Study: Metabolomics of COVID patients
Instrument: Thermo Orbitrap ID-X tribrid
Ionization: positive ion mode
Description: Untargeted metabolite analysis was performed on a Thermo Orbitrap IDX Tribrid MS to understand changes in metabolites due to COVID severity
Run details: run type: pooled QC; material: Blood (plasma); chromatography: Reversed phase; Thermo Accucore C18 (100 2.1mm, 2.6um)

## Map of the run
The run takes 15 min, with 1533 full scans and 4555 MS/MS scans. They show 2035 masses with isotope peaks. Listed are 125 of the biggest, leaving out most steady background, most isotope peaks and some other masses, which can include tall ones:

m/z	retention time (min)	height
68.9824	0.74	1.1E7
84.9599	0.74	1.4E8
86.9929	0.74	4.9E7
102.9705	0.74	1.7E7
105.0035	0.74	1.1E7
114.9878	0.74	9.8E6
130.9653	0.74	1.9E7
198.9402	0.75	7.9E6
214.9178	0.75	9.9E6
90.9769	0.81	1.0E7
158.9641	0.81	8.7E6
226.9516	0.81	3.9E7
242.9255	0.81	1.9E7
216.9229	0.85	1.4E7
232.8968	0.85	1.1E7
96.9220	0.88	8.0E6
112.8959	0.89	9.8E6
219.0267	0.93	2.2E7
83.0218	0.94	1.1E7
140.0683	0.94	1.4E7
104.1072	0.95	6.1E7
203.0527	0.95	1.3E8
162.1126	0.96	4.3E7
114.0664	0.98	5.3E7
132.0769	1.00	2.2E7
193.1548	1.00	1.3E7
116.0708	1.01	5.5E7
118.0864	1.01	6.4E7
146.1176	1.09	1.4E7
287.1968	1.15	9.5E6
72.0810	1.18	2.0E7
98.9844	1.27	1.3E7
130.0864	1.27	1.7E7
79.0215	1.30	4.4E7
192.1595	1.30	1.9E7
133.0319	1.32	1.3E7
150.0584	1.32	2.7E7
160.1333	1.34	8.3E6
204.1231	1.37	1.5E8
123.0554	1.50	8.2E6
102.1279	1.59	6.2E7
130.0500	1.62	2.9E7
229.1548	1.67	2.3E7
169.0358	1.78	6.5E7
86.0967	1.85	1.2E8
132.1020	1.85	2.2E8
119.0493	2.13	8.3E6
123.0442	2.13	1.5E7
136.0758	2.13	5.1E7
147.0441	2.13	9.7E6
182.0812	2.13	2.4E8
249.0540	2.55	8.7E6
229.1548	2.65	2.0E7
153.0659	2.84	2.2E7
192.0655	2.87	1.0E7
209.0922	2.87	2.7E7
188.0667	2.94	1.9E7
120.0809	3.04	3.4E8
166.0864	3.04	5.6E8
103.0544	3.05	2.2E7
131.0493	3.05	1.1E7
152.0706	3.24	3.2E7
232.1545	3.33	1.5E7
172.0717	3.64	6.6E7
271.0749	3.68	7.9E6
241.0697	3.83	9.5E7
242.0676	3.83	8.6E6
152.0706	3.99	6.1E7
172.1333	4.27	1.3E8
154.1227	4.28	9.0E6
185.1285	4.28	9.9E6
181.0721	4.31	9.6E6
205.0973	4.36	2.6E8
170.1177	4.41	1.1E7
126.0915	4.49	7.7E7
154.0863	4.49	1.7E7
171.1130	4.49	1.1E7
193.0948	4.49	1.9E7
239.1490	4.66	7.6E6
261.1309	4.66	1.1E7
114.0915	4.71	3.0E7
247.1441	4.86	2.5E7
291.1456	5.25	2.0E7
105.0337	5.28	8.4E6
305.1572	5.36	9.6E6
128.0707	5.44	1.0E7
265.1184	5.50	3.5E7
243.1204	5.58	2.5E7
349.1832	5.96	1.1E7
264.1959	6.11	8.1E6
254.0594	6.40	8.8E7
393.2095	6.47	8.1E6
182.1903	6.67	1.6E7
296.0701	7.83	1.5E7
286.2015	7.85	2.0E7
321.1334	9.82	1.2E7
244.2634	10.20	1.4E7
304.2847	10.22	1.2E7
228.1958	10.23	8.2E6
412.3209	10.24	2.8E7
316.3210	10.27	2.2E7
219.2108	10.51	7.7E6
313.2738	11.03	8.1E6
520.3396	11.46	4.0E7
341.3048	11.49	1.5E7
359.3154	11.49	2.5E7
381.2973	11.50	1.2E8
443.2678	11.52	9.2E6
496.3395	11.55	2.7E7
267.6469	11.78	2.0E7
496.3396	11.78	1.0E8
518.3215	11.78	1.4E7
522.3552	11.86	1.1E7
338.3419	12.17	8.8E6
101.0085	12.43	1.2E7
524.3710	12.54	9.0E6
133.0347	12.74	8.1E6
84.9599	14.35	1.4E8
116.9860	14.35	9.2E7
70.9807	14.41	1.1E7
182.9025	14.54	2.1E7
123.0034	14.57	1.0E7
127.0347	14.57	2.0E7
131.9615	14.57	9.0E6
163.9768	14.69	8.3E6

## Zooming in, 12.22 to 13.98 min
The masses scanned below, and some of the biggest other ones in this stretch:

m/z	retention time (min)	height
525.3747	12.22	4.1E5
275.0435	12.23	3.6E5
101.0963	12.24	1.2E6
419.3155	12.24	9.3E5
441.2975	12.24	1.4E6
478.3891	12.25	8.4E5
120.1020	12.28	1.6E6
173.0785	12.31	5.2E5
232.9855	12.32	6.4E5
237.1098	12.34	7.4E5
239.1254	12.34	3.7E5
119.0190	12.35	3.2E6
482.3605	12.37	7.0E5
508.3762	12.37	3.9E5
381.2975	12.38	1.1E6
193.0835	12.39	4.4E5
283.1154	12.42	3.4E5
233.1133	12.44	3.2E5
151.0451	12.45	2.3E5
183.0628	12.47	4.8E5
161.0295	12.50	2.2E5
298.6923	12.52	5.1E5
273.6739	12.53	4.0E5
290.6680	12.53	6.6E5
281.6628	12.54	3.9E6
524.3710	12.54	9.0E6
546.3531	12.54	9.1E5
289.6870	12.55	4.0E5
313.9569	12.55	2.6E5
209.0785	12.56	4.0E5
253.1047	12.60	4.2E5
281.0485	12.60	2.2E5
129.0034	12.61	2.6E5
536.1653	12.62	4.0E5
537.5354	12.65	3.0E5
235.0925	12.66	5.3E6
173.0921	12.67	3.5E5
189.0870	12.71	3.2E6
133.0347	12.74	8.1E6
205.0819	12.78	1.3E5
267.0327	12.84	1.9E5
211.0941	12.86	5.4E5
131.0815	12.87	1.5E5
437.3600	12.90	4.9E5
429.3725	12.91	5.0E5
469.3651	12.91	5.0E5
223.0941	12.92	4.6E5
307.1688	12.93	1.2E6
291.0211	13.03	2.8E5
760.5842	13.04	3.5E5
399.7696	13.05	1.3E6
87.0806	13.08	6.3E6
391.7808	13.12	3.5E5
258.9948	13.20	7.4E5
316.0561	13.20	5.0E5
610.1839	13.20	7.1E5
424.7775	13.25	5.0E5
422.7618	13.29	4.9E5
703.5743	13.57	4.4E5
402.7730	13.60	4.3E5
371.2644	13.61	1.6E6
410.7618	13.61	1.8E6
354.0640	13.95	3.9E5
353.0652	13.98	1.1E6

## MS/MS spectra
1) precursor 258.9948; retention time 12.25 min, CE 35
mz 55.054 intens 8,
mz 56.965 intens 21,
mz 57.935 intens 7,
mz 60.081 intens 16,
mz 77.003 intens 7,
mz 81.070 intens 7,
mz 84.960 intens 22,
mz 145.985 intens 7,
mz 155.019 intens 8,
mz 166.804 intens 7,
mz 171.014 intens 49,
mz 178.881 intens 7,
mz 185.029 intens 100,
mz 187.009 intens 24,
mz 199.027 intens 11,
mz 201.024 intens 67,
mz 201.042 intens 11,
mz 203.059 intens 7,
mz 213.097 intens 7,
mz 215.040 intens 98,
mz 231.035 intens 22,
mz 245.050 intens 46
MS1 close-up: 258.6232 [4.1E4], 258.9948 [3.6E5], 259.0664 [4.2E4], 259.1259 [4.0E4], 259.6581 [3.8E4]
Low-mass fragments fit 55.054 C4H7+.

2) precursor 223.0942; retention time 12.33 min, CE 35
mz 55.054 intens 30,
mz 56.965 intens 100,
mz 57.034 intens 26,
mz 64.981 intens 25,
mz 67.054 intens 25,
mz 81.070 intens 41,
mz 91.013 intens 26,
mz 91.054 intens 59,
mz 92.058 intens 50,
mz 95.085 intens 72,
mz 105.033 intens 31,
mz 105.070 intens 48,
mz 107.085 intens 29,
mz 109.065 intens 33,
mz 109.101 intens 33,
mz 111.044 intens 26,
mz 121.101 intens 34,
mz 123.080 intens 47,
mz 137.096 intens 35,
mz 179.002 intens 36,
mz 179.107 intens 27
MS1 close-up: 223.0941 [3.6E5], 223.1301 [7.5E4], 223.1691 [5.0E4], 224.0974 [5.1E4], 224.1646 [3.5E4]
Low-mass fragments fit 137.096 C9H13O+, 123.080 C8H11O+, 121.101 C9H13+, 111.044 C6H7O2+, 109.101 C8H13+, 109.065 C7H9O+, 107.085 C8H11+, 95.085 C7H11+, 81.070 C6H9+, 67.054 C5H7+, 57.034 C3H5O+, 55.054 C4H7+.

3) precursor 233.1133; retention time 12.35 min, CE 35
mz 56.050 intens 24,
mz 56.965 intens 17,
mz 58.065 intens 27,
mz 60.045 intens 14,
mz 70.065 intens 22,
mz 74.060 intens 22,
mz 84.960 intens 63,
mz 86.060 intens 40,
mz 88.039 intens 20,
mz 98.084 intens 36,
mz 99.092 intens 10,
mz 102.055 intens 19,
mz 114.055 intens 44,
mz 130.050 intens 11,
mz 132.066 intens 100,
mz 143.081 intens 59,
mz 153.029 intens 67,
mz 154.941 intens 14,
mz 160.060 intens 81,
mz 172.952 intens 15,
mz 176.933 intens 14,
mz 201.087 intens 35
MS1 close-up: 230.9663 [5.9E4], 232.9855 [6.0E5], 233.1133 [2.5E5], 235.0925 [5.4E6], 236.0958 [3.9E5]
Ion formula probably C9H17N2O5+. The spectrum may be mixed.
Fragment ions:
56.050: C3H6N+
58.065: C3H8N+
60.045: C2H6NO+
70.065: C4H8N+
74.060: C3H8NO+
86.060: C4H8NO+
88.039: C3H6NO2+
99.092: C5H11N2+
102.055: C4H8NO2+
114.055: C5H8NO2+
130.050: C5H8NO3+
132.066: C5H10NO3+
143.081: C6H11N2O2+ (C3H6O3 lost)
160.060: C6H10NO4+ (C3H7NO lost)
201.087: C8H13N2O4+ (CH4O lost)

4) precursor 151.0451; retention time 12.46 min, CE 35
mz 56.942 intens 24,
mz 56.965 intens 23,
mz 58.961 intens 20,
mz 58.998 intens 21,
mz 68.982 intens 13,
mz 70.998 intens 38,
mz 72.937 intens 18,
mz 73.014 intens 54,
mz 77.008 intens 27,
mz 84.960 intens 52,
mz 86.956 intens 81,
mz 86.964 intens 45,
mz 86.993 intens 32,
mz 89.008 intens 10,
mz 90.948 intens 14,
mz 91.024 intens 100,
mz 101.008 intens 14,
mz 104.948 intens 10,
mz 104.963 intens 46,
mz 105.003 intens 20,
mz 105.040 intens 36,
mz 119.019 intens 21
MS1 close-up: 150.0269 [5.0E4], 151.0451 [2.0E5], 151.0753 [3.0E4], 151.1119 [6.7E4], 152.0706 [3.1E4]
Losses from the precursor: CH4O to 119.019, CH2O2 to 105.040, C2H6O to 105.003, C2H4O2 to 91.024.

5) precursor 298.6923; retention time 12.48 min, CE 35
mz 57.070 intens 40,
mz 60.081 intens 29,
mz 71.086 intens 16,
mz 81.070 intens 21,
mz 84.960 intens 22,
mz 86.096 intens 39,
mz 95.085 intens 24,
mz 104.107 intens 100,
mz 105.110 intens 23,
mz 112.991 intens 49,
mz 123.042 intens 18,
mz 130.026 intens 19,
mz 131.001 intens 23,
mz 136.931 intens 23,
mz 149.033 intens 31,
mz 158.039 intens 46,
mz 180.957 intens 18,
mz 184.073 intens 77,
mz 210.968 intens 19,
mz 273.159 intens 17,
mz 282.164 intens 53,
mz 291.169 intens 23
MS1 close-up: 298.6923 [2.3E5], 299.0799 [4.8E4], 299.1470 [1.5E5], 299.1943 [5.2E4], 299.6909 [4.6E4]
Low-mass fragments fit 95.085 C7H11+, 86.096 C5H12N+, 81.070 C6H9+, 71.086 C5H11+, 60.081 C3H10N+, 57.070 C4H9+. The spectrum may be mixed.

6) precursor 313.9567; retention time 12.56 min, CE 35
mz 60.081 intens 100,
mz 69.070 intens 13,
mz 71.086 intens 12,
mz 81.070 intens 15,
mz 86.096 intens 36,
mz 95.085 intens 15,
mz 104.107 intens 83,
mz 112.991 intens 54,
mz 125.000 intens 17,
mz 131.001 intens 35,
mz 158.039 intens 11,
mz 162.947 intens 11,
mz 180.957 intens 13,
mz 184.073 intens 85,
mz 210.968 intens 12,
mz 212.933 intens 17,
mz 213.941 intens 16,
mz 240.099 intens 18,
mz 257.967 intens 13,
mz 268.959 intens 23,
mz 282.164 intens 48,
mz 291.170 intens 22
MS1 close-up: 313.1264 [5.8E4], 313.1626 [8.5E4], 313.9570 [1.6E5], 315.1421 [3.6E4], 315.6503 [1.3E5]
Reads as inorganic or metal-containing ion. A better scan would help confirm this.

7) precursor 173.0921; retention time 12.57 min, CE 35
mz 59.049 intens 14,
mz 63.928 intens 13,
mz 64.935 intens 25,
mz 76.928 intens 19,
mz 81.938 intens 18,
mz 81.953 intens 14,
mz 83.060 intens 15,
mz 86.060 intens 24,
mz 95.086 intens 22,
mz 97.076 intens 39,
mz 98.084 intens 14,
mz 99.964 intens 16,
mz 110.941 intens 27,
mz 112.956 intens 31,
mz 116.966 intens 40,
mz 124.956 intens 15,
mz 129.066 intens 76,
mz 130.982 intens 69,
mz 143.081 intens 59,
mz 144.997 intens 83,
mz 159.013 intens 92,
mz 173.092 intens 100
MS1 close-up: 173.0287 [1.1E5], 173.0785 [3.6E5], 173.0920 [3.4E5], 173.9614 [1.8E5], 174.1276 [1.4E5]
Ion formula probably C7H13N2O3+. This ion alone may not settle the call. The spectrum may be mixed.

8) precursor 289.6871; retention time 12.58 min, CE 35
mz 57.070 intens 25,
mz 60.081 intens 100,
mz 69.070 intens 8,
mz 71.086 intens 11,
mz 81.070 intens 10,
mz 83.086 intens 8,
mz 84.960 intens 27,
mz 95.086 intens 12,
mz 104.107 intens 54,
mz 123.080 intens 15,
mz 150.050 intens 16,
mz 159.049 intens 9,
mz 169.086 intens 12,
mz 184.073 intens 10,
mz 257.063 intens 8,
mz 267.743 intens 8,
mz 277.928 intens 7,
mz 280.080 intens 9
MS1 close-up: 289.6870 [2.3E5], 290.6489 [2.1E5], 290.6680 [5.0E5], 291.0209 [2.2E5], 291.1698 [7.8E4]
Low-mass fragments fit 83.086 C6H11+, 81.070 C6H9+, 71.086 C5H11+, 69.070 C5H9+, 60.081 C3H10N+, 57.070 C4H9+.

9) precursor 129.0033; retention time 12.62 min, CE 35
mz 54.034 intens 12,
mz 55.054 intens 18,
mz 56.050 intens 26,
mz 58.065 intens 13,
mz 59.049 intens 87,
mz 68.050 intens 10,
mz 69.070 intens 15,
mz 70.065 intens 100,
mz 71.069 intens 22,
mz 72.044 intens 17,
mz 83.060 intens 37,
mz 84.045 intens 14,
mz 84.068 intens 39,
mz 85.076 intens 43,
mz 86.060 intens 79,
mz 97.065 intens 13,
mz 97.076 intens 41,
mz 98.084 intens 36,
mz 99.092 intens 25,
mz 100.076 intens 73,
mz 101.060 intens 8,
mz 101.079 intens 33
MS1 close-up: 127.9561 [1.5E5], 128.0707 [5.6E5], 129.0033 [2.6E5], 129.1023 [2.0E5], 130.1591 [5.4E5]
Not annotated. The spectrum may be mixed.

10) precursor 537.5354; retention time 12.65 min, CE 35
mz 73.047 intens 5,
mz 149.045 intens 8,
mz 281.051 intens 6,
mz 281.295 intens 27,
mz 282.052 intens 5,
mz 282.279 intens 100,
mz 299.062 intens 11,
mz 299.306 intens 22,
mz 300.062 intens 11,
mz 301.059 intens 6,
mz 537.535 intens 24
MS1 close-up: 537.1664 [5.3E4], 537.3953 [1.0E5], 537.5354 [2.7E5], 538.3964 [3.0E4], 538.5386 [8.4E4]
Ion formula probably C34H69N2O2+. The call may need more than this one scan.
Fragment ions:
281.295: C18H37N2+
282.279: C18H36NO+
299.306: C18H39N2O+
537.535: precursor
Candidates for C34H68N2O2 [M+H]+, with the chance of each:
N-[2-(hexadecanoylamino)ethyl]hexadecanamide, CCCCCCCCCCCCCCCC(=O)NCCNC(=O)CCCCCCCCCCCCCCC (48%)
not listed (52%)

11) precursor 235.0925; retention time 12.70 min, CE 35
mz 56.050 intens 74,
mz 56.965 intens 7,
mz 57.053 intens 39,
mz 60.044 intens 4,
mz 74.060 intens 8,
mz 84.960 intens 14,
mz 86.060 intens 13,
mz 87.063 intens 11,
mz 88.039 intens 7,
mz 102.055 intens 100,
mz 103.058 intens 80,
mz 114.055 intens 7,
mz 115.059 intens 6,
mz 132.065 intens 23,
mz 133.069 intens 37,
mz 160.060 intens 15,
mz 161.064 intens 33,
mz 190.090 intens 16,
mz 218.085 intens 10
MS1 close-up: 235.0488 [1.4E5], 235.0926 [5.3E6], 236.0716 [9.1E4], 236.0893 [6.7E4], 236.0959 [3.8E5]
Tentatively Ethylenediaminetriacetic acid, O=C(O)CNCCN(CC(=O)O)CC(=O)O (C8H14N2O6, [M+H]+). Some main peaks are unassigned, so the spectrum may be mixed.

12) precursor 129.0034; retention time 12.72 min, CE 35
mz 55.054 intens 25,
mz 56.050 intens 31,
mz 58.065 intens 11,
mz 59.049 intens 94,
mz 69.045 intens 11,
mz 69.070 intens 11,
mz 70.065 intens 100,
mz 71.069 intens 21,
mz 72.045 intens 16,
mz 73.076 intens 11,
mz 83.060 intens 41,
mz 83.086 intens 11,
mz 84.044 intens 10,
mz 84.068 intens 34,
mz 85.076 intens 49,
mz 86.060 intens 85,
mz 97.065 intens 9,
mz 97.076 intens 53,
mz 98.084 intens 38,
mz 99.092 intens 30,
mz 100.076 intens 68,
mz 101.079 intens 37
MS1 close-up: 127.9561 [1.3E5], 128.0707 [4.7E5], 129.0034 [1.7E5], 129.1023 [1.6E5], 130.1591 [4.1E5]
No annotation. The spectrum may be mixed.

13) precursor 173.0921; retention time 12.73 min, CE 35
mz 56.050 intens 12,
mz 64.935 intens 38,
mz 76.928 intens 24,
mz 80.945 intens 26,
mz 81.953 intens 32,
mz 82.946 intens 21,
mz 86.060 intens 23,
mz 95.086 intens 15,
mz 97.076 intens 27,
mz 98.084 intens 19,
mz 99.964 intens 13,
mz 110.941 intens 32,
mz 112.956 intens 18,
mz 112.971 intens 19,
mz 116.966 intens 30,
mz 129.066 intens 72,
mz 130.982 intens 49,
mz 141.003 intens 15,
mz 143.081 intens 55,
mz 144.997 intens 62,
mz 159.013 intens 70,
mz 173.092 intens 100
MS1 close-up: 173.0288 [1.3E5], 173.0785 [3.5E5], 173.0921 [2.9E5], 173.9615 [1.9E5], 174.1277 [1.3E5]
Ion formula probably C7H13N2O3+. The call may need more than this one scan. Some main peaks are unassigned, so the spectrum may be mixed. The spectrum may be mixed.

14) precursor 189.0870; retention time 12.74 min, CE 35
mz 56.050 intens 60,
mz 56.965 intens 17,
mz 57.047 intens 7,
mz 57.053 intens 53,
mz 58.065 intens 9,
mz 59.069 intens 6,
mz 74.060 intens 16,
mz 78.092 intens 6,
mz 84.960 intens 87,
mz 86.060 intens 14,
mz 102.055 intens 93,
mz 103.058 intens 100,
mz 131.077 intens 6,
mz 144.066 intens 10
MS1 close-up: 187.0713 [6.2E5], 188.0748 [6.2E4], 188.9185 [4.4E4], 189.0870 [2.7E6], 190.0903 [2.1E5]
Ion formula probably C7H13N2O4+. Some main peaks are unassigned, so the spectrum may be mixed.

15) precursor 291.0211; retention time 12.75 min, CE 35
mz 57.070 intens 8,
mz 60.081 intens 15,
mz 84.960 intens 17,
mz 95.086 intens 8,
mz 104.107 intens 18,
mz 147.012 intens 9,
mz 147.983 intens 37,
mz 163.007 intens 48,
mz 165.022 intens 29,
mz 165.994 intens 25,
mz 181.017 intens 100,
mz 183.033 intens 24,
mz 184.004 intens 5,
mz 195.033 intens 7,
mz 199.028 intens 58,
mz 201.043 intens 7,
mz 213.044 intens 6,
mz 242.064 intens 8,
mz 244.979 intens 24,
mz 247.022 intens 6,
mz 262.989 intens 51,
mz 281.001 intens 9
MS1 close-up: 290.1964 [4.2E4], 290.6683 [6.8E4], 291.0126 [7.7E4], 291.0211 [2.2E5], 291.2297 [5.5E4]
Reads as metal adduct ion. The spectrum may be mixed.

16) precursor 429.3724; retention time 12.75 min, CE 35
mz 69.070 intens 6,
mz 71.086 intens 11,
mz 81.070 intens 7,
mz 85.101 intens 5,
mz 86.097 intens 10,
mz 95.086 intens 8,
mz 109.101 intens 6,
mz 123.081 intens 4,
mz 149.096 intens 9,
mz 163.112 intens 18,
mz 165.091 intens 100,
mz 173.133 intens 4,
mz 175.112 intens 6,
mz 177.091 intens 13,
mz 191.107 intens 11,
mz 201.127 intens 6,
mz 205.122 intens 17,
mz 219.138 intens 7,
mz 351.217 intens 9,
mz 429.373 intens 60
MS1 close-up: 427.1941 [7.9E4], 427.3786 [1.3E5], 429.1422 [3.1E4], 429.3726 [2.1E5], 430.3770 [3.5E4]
Low-mass fragments fit 165.091 C10H13O2+, 163.112 C11H15O+, 149.096 C10H13O+, 109.101 C8H13+, 95.086 C7H11+, 86.097 C5H12N+, 81.070 C6H9+, 71.086 C5H11+, 69.070 C5H9+.

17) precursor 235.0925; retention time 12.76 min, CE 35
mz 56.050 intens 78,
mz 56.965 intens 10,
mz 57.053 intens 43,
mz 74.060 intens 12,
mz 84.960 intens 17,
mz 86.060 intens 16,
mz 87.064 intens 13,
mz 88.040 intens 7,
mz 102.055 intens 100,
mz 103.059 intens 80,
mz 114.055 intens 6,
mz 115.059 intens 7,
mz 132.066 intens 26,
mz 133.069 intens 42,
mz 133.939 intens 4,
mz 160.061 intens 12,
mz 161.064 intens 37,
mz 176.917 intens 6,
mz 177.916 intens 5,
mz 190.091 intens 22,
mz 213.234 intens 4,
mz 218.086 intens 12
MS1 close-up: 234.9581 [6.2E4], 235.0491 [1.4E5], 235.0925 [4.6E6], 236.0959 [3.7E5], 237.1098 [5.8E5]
Tentatively Ethylenediaminetriacetic acid, O=C(O)CNCCN(CC(=O)O)CC(=O)O (C8H14N2O6, [M+H]+).

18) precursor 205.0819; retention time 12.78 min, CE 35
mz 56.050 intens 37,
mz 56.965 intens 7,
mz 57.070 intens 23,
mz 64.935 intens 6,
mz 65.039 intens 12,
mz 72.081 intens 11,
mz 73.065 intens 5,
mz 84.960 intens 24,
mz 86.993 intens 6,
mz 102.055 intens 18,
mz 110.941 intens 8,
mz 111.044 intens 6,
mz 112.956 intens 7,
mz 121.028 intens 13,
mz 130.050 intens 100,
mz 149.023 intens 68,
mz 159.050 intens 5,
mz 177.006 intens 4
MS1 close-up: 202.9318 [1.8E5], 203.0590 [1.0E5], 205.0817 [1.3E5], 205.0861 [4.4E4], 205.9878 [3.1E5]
Ion C7H13N2O5+, likely [M+H]+ of C7H12N2O5; structure open.
Fragment ions:
56.050: C3H6N+
57.070: C4H9+
65.039: C5H5+
72.081: C4H10N+
73.065: C4H9O+
102.055: C4H8NO2+
111.044: C6H7O2+ (CH6N2O3 lost)
130.050: C5H8NO3+ (C2H5NO2 lost)
Candidates for C7H12N2O5 [M+H]+, with the chance of each:
O=CN(CCNCC(=O)O)CC(=O)O (in silico) (18%)
glycyl-glutamate, NCC(=O)NC(CCC(=O)O)C(=O)O (4%)
not listed (78%)

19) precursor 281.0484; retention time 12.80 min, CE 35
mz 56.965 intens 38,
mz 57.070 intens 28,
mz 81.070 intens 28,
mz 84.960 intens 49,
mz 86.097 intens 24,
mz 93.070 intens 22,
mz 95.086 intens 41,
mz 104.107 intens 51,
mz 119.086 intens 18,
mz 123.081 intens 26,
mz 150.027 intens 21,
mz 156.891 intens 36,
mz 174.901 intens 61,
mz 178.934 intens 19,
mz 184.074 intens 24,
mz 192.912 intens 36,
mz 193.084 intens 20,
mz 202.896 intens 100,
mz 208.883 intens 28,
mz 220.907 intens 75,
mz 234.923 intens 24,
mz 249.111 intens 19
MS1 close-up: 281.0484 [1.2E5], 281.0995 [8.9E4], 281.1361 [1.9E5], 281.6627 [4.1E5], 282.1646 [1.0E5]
Low-mass fragments fit 123.081 C8H11O+, 119.086 C9H11+, 95.086 C7H11+, 93.070 C7H9+, 81.070 C6H9+, 57.070 C4H9+. The spectrum may be mixed.

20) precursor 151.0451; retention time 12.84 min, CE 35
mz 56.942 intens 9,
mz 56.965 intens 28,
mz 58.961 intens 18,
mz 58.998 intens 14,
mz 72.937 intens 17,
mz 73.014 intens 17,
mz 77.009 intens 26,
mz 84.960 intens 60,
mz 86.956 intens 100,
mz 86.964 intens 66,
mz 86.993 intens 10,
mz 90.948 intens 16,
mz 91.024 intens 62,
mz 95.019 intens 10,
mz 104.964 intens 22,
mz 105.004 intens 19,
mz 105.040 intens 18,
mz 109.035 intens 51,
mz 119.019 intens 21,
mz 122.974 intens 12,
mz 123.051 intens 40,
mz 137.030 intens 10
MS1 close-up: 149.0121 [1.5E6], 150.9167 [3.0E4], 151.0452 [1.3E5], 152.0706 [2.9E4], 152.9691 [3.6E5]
Losses from the precursor: CO to 123.051, CH4O to 119.019, C2H2O to 109.035, C2H4O2 to 91.024.

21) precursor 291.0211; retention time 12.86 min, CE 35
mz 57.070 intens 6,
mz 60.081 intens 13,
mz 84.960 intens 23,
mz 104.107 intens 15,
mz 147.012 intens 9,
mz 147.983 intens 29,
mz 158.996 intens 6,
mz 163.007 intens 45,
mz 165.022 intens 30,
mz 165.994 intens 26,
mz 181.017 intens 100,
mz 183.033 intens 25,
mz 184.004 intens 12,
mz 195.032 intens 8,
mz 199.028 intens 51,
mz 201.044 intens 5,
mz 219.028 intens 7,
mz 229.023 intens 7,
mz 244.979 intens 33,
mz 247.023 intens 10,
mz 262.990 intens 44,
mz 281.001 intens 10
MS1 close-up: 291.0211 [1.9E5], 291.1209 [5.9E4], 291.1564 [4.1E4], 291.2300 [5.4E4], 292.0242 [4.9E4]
Reads as metal adduct ion. The spectrum may be mixed.

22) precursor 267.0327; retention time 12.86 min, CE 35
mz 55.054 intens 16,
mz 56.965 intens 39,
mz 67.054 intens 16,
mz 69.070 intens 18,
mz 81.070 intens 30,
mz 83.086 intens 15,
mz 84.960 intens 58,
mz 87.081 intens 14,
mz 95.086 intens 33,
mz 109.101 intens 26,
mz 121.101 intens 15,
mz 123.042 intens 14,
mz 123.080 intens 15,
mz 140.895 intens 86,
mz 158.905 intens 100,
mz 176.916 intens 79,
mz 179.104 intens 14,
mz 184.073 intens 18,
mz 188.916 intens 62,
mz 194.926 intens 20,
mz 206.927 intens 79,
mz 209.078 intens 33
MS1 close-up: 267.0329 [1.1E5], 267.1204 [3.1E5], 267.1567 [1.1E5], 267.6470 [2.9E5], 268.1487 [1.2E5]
Low-mass fragments fit 81.070 C6H9+, 67.054 C5H7+, 55.054 C4H7+. The spectrum may be mixed.

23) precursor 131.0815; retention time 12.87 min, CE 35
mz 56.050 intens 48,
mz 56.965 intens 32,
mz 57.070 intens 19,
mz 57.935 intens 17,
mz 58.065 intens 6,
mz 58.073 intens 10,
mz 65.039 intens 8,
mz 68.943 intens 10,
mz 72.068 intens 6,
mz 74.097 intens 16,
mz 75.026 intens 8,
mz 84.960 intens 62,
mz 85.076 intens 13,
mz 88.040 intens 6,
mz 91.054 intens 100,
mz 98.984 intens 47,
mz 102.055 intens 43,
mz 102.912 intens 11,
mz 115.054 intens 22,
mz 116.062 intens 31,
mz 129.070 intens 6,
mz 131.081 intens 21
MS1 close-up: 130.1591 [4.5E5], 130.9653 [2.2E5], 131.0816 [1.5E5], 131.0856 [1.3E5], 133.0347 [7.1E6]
Ion C5H11N2O2+, likely [M+H]+ of C5H10N2O2; structure open. Some main peaks are unassigned, so the spectrum may be mixed. The spectrum may be mixed.

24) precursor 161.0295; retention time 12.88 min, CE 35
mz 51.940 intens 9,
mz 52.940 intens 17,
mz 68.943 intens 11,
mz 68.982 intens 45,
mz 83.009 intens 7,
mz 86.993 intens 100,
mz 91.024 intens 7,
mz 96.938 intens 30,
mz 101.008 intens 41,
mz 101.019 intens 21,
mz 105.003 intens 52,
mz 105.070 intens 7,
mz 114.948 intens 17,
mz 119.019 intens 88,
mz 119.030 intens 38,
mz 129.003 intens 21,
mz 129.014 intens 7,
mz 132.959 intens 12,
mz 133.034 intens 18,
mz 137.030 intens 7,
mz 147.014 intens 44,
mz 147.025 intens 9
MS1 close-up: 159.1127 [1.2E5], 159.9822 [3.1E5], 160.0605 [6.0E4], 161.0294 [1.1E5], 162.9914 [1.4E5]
Losses from the precursor: CO to 133.034, CH4O to 129.003, C2H2O to 119.019, C2H4O2 to 101.008.

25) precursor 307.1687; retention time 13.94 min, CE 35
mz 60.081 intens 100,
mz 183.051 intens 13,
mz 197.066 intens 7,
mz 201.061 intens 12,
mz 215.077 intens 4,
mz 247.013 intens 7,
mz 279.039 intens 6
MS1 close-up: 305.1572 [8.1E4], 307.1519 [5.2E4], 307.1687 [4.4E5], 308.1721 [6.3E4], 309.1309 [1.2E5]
Low-mass fragments fit 60.081 C3H10N+. Ranked ion formulas (unconfirmed): C13H27N2O4S+ 0.12.

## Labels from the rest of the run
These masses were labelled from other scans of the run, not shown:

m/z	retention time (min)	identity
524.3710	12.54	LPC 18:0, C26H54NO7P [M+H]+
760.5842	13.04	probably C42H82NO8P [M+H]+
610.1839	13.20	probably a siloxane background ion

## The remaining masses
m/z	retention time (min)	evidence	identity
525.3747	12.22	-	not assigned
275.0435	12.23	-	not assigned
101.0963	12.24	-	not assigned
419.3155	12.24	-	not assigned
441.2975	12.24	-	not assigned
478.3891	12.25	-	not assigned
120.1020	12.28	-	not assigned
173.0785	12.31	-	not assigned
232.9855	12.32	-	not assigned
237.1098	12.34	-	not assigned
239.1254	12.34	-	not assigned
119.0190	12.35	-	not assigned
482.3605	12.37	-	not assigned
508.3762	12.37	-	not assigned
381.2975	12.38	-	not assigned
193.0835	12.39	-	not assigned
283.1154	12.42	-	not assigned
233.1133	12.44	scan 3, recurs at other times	tentatively C9H17N2O5+ (the spectrum may be mixed) (perhaps background, or a peak's tail)
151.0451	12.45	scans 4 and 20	not assigned
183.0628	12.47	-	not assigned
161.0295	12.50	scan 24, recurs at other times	not assigned (perhaps background, or a peak's tail)
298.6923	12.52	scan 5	not assigned
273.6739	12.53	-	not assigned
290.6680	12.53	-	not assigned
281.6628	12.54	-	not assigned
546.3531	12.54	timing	probably [M+Na]+ of the molecule that gives 524.3710 (LPC 18:0)
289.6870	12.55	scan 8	not assigned
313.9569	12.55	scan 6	probably an inorganic or metal-containing ion
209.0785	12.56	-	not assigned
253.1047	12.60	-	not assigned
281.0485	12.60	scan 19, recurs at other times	not assigned (perhaps background, or a peak's tail)
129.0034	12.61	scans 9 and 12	not assigned
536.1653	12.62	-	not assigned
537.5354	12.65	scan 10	tentatively C34H69N2O2+
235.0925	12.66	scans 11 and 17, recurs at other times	tentatively Ethylenediaminetriacetic acid, C8H14N2O6 [M+H]+ (the spectrum may be mixed) (perhaps background, or a peak's tail)
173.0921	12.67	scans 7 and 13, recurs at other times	tentatively C7H13N2O3+ (the spectrum may be mixed) (perhaps background, or a peak's tail)
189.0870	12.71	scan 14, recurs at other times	tentatively C7H13N2O4+ (the spectrum may be mixed) (perhaps background, or a peak's tail)
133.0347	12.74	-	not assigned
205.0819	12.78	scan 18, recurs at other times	probably C7H12N2O5 [M+H]+ (perhaps background, or a peak's tail)
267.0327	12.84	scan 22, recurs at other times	not assigned (perhaps background, or a peak's tail)
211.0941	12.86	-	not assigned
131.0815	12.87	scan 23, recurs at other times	probably C5H10N2O2 [M+H]+ (the spectrum may be mixed) (perhaps background, or a peak's tail)
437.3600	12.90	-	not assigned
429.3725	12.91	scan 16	not assigned
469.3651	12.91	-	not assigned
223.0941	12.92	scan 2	not assigned
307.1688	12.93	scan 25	not assigned
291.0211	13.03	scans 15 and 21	probably a metal adduct ion
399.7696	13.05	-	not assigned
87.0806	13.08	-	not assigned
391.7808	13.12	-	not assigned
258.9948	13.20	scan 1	not assigned
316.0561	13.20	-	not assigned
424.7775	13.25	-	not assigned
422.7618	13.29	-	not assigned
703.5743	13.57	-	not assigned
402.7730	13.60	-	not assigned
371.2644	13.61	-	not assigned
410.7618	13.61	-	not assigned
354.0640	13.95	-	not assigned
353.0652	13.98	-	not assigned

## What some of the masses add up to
- At 12.54 min, 2 masses probably come from one molecule, LPC 18:0 (C26H54NO7P): 524.3710 [M+H]+ and 546.3531 [M+Na]+.